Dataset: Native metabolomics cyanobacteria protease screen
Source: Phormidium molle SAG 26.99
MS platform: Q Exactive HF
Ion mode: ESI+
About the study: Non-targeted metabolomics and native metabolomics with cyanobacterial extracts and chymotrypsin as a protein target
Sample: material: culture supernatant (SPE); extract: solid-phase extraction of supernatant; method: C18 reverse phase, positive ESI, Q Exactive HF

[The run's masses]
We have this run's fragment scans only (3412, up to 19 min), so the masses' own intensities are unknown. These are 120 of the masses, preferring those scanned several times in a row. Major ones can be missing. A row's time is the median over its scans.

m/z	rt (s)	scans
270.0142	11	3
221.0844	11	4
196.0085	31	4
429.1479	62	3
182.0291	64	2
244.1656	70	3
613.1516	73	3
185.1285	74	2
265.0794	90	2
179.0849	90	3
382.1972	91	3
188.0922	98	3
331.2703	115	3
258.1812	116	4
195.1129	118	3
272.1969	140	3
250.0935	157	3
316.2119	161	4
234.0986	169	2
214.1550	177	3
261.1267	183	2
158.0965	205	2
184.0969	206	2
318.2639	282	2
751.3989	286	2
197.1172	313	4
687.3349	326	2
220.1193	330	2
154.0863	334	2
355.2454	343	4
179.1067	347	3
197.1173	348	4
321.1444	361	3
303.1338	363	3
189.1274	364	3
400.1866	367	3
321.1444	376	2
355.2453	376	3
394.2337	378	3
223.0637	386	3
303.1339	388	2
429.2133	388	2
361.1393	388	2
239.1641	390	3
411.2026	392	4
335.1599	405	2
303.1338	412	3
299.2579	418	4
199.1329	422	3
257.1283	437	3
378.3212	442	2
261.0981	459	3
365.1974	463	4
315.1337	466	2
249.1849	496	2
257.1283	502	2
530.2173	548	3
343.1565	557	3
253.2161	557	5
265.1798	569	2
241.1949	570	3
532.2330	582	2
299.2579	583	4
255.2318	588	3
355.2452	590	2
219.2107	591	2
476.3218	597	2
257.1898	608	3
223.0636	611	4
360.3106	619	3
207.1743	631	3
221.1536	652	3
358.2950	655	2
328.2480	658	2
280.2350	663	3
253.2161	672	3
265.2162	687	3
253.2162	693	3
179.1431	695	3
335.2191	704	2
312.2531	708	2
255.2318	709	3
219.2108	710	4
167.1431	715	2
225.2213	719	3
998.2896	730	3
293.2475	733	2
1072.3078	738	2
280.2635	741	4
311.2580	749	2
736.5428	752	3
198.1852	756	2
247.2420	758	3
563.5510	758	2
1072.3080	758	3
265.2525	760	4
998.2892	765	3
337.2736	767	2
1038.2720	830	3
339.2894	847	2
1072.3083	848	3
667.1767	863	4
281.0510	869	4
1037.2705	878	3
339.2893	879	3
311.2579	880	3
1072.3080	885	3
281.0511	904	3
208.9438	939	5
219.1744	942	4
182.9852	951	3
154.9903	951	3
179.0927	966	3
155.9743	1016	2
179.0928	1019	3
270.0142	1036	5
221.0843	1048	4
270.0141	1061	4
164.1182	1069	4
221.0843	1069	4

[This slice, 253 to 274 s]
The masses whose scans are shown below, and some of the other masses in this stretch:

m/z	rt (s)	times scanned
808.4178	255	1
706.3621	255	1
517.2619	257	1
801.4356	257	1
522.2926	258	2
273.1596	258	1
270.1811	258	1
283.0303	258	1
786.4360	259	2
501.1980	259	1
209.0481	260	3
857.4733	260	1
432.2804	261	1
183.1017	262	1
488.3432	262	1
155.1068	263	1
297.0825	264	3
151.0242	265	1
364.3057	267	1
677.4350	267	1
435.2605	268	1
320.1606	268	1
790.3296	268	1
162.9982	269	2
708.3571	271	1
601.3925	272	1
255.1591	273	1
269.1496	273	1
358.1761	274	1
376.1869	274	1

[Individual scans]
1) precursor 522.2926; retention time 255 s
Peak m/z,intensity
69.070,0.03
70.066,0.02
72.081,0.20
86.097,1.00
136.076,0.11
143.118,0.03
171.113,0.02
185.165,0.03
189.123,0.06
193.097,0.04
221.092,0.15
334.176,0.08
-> By mass alone: 136.076 C8H10NO+, 86.097 C5H12N+, 72.081 C4H10N+. Often a marker: 86.097 (leucine or isoleucine immonium); isomers are possible. No formula scored well. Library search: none.

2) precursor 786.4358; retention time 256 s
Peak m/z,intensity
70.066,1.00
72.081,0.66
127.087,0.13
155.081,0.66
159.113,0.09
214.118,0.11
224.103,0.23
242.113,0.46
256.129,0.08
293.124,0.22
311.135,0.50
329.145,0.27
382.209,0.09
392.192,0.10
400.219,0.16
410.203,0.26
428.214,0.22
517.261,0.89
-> By mass alone: 159.113 C7H15N2O2+, 155.081 C7H11N2O2+, 127.087 C6H11N2O+, 72.081 C4H10N+, 70.066 C4H8N+. Often a marker: 70.066 (proline immonium); isomers are possible. No formula scored well. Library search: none.

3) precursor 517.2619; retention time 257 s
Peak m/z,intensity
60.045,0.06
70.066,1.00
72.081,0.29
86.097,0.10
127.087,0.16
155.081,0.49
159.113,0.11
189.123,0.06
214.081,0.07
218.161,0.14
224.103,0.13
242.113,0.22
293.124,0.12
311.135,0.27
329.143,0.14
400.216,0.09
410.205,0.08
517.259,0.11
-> Best ion formula, uncertain: C21H37N6O9+. The call may need more than this one scan. (p = 0.56).
Annotated peaks: 60.045: C2H6NO+ | 70.066: C4H8N+ | 72.081: C4H10N+ | 86.097: C5H12N+ | 127.087: C6H11N2O+ | 155.081: C7H11N2O2+ | 159.113: C7H15N2O2+ | 189.123: C8H17N2O3+ | 224.103: C10H14N3O3+ | 242.113: C10H16N3O4+ | 293.124: C12H21O8+ | 311.135: C12H23O9+ | 410.205: C18H28N5O6+ | 517.259: C21H37N6O9+ precursor

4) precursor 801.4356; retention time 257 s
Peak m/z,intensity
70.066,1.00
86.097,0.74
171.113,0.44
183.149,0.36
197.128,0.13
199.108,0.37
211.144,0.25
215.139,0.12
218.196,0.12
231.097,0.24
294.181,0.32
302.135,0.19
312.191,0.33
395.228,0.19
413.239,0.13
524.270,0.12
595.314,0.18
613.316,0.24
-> By mass alone: 86.097 C5H12N+, 70.066 C4H8N+. Often a marker: 86.097 (leucine or isoleucine immonium), 70.066 (proline immonium); isomers are possible. No formula scored well. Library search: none.

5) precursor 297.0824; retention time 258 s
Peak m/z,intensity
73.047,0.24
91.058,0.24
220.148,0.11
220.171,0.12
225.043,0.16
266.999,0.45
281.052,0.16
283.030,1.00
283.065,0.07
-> Reads as iron adduct ion (FeC10H25O4S+). (p = 0.68)

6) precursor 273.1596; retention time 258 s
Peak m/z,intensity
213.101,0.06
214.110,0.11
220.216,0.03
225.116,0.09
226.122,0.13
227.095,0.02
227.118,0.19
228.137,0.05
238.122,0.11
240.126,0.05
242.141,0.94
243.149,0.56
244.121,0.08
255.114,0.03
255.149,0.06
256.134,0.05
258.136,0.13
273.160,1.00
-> C16H21N2O2+; most likely C16H20N2O2 as [M+H]+. No structure assigned. (p = 0.96).
Annotated peaks: 226.122: C15H16NO+ loss of CH5NO | 227.118: C14H15N2O+ loss of C2H6O | 238.122: C16H16NO+ loss of H2O + NH3 | 242.141: C15H18N2O+• | 243.149: C15H19N2O+ loss of CH2O | 256.134: C16H18NO2+ loss of NH3 | 258.136: C15H18N2O2+• | 273.160: C16H21N2O2+ precursor

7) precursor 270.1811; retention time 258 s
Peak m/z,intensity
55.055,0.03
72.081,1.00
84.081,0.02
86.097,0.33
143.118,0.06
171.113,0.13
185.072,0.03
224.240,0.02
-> Candidate ion formulas, none certain: C13H24N3O3+ 0.85. If right, neutral C13H23N3O3, [M+H]+. If C13H24N3O3+: assigned product ions: 171.113 C8H15N2O2+, 143.118 C7H15N2O+, 86.097 C5H12N+, 72.081 C4H10N+. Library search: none.

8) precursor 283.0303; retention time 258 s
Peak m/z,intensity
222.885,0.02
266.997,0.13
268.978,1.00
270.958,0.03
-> Likely inorganic or metal-containing ion. (p = 0.80)

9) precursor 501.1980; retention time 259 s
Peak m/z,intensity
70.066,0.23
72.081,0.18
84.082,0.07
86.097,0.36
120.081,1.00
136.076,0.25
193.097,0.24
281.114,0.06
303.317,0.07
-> Best ion formula, uncertain: C24H29N4O8+. (p = 0.50).
Annotated peaks: 70.066: C4H8N+ | 72.081: C4H10N+ | 84.082: C5H10N+ | 86.097: C5H12N+ | 120.081: C8H10N+ | 136.076: C8H10NO+ | 193.097: C10H13N2O2+ | 281.114: C13H17N2O5+

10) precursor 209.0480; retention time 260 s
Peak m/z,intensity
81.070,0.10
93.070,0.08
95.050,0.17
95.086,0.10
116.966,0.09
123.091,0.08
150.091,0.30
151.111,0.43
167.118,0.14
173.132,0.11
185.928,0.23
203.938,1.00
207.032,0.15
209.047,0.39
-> Likely inorganic or metal-containing ion. A better scan would help confirm this. (p = 0.78)

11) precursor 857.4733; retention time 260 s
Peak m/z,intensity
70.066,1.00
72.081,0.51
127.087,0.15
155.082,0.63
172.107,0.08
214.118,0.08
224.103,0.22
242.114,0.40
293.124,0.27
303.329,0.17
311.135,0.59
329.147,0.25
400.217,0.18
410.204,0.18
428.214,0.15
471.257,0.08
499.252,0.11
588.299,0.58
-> By mass alone: 155.082 C7H11N2O2+, 127.087 C6H11N2O+, 72.081 C4H10N+, 70.066 C4H8N+. Often a marker: 70.066 (proline immonium); isomers are possible. No formula scored well. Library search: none.

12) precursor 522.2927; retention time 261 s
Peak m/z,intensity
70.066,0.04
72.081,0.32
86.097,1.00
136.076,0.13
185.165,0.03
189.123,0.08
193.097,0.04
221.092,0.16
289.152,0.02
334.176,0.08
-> By mass alone: 86.097 C5H12N+, 72.081 C4H10N+. Often a marker: 86.097 (leucine or isoleucine immonium); isomers are possible. No formula scored well. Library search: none.

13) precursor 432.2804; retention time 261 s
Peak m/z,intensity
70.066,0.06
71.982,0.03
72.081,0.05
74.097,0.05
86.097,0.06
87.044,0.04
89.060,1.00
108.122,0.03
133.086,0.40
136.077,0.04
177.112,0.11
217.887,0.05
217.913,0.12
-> Likely Nonaethylene glycol, OCCOCCOCCOCCOCCOCCOCCOCCOCCO (C18H38O10, [M+NH4]+). (p = 0.84).
Annotated peaks: 87.044: C4H7O2+ | 89.060: C4H9O2+ | 133.086: C6H13O3+ | 177.112: C8H17O4+
Structure candidates for C18H38O10 [M+NH4]+, most likely first: Nonaethylene glycol, OCCOCCOCCOCCOCCOCCOCCOCCOCCO 0.84 | other 0.16

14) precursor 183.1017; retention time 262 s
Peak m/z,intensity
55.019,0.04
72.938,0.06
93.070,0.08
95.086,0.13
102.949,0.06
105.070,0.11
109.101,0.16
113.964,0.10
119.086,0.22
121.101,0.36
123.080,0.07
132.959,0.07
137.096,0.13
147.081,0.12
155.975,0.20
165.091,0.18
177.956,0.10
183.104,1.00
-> Neutral losses: H2O to 165.091, CH2O2 to 137.096, CH2O2 + H2O to 119.086, C2H2O3 to 109.101. By mass alone: 121.101 C9H13+, 119.086 C9H11+, 109.101 C8H13+, 105.070 C8H9+, 95.086 C7H11+, 93.070 C7H9+. No formula scored well. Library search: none.

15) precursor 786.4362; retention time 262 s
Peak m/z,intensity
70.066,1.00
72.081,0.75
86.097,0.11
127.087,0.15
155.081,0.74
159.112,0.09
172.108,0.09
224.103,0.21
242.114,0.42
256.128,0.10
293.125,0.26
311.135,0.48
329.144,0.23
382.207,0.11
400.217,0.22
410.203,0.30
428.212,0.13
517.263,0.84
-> By mass alone: 127.087 C6H11N2O+, 86.097 C5H12N+, 72.081 C4H10N+. No formula scored well. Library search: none.

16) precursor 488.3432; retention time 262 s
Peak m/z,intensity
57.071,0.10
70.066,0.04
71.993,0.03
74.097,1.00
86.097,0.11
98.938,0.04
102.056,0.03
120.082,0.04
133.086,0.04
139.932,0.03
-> By mass alone: 86.097 C5H12N+, 74.097 C4H12N+. No formula scored well. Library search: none.

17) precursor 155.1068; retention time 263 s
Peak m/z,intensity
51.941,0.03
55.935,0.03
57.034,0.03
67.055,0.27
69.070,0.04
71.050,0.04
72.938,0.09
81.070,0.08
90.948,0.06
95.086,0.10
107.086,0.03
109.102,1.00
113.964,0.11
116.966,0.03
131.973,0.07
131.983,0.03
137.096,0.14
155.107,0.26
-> C9H15O2+; most likely C9H14O2 as [M+H]+. No structure assigned. (p = 0.88).
Annotated peaks: 67.055: C5H7+ loss of C4H8O2 | 71.050: C4H7O+ loss of C5H8O | 81.070: C6H9+ loss of C3H6O2 | 95.086: C7H11+ loss of C2H4O2 | 109.102: C8H13+ loss of CH2O2 | 137.096: C9H13O+ loss of H2O | 155.107: C9H15O2+ precursor

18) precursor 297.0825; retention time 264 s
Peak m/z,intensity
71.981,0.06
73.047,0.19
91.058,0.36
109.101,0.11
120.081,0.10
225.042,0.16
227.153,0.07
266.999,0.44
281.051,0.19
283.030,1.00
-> Reads as iron adduct ion (FeC10H25O4S+). (p = 0.68)

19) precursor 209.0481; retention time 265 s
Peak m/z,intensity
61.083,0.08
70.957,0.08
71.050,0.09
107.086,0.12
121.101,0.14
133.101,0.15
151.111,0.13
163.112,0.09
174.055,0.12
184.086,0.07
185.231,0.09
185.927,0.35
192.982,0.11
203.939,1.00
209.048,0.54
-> Likely inorganic or metal-containing ion. (p = 0.80)

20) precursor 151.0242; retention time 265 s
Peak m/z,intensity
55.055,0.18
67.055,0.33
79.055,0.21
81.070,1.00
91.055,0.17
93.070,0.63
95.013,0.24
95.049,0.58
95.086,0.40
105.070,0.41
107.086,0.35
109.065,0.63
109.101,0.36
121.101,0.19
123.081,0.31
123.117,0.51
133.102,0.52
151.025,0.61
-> Best ion formula, uncertain: C4H7O6+. Possibly formed in the source. Much of the strong signal is not assigned to this ion.

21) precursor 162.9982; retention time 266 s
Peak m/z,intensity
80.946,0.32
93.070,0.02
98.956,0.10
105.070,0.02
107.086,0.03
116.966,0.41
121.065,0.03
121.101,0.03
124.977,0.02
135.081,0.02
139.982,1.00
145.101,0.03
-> Likely inorganic or metal-containing ion. (p = 0.80)

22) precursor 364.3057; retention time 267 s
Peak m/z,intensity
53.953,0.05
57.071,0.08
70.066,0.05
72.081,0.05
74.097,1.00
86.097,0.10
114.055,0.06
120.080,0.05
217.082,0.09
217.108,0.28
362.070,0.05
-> Best ion formula, uncertain: C19H42NO5+. (p = 0.75).
Annotated peaks: 57.071: C4H9+ | 70.066: C4H8N+ | 72.081: C4H10N+ | 74.097: C4H12N+ | 86.097: C5H12N+ | 114.055: C5H8NO2+ | 120.080: C8H10N+

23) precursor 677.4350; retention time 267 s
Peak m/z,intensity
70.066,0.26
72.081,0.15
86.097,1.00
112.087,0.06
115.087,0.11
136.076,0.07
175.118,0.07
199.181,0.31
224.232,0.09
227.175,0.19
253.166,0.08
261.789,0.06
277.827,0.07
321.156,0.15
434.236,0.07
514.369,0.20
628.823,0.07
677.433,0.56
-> By mass alone: 115.087 C5H11N2O+, 112.087 C5H10N3+, 86.097 C5H12N+, 72.081 C4H10N+, 70.066 C4H8N+. Often a marker: 86.097 (leucine or isoleucine immonium), 70.066 (proline immonium); isomers are possible. No formula scored well. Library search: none.

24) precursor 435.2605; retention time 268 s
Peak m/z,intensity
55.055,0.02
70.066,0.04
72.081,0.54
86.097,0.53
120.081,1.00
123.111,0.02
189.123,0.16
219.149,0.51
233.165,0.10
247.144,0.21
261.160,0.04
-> C22H35N4O5+; most likely C22H34N4O5 as [M+H]+. No structure assigned. (p = 0.99). Class: Polypeptides.
Annotated peaks: 72.081: C4H10N+ | 86.097: C5H12N+ | 120.081: C8H10N+ | 189.123: C8H17N2O3+ | 219.149: C13H19N2O+ | 233.165: C14H21N2O+

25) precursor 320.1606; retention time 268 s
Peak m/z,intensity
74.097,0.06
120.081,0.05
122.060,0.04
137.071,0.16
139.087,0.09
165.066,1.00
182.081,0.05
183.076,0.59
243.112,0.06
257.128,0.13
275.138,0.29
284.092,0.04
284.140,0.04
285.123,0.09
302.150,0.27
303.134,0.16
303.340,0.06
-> C16H22N3O4+; most likely C16H21N3O4 as [M+H]+. No structure assigned. (p = 0.84).
Annotated peaks: 74.097: C4H12N+ | 120.081: C8H10N+ | 137.071: C7H9N2O+ | 139.087: C7H11N2O+ | 165.066: C8H9N2O2+ | 182.081: C9H12NO3+ | 183.076: C8H11N2O3+ | 257.128: C15H17N2O2+ loss of CH5NO2 | 284.140: C16H18N3O2+ loss of 2 H2O | 302.150: C16H20N3O3+ loss of H2O

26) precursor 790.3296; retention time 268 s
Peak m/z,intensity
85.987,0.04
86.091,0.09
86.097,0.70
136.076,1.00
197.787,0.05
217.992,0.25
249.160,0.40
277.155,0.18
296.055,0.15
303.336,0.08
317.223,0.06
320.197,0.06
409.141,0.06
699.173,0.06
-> By mass alone: 136.076 C8H10NO+, 86.097 C5H12N+. Often a marker: 136.076 (tyrosine immonium), 86.097 (leucine or isoleucine immonium); isomers are possible. No formula scored well. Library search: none.

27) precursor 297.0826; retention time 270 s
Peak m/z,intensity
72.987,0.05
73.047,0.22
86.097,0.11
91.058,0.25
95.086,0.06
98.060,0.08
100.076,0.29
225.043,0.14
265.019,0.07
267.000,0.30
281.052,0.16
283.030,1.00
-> Reads as iron adduct ion (FeC10H25O4S+). (p = 0.68)

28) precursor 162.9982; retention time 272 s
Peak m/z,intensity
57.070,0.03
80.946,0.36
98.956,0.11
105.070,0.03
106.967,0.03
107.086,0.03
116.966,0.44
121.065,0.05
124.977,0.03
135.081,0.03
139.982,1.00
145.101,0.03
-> Likely inorganic or metal-containing ion. (p = 0.80)

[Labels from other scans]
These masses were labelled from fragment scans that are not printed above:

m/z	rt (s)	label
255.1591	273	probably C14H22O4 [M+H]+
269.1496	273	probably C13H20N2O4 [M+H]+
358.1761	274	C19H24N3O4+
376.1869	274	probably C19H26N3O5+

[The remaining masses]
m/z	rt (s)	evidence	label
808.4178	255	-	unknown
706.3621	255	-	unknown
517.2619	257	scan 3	tentatively C21H37N6O9+
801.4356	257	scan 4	unknown
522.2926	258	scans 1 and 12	unknown
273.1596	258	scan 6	probably C16H20N2O2 [M+H]+
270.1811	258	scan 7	unknown
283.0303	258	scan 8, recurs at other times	probably an inorganic or metal-containing ion (perhaps background, or a peak's tail)
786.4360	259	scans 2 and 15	unknown
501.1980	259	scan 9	tentatively C24H29N4O8+
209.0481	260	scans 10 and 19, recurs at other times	probably an inorganic or metal-containing ion (perhaps background, or a peak's tail)
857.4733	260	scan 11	unknown
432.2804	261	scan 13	likely Nonaethylene glycol, C18H38O10 [M+NH4]+, usually a lab contaminant
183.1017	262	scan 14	unknown
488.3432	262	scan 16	unknown
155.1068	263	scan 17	probably C9H14O2 [M+H]+
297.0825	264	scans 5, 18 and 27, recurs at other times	probably an iron adduct ion (perhaps background, or a peak's tail)
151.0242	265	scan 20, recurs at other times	tentatively C4H7O6+ (the spectrum may be mixed) (perhaps background, or a peak's tail)
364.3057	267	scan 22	tentatively C19H42NO5+
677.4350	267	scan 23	unknown
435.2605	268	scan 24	probably C22H34N4O5 [M+H]+
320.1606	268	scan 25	probably C16H21N3O4 [M+H]+
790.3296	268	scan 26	unknown
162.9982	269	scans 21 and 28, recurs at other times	probably an inorganic or metal-containing ion (perhaps background, or a peak's tail)
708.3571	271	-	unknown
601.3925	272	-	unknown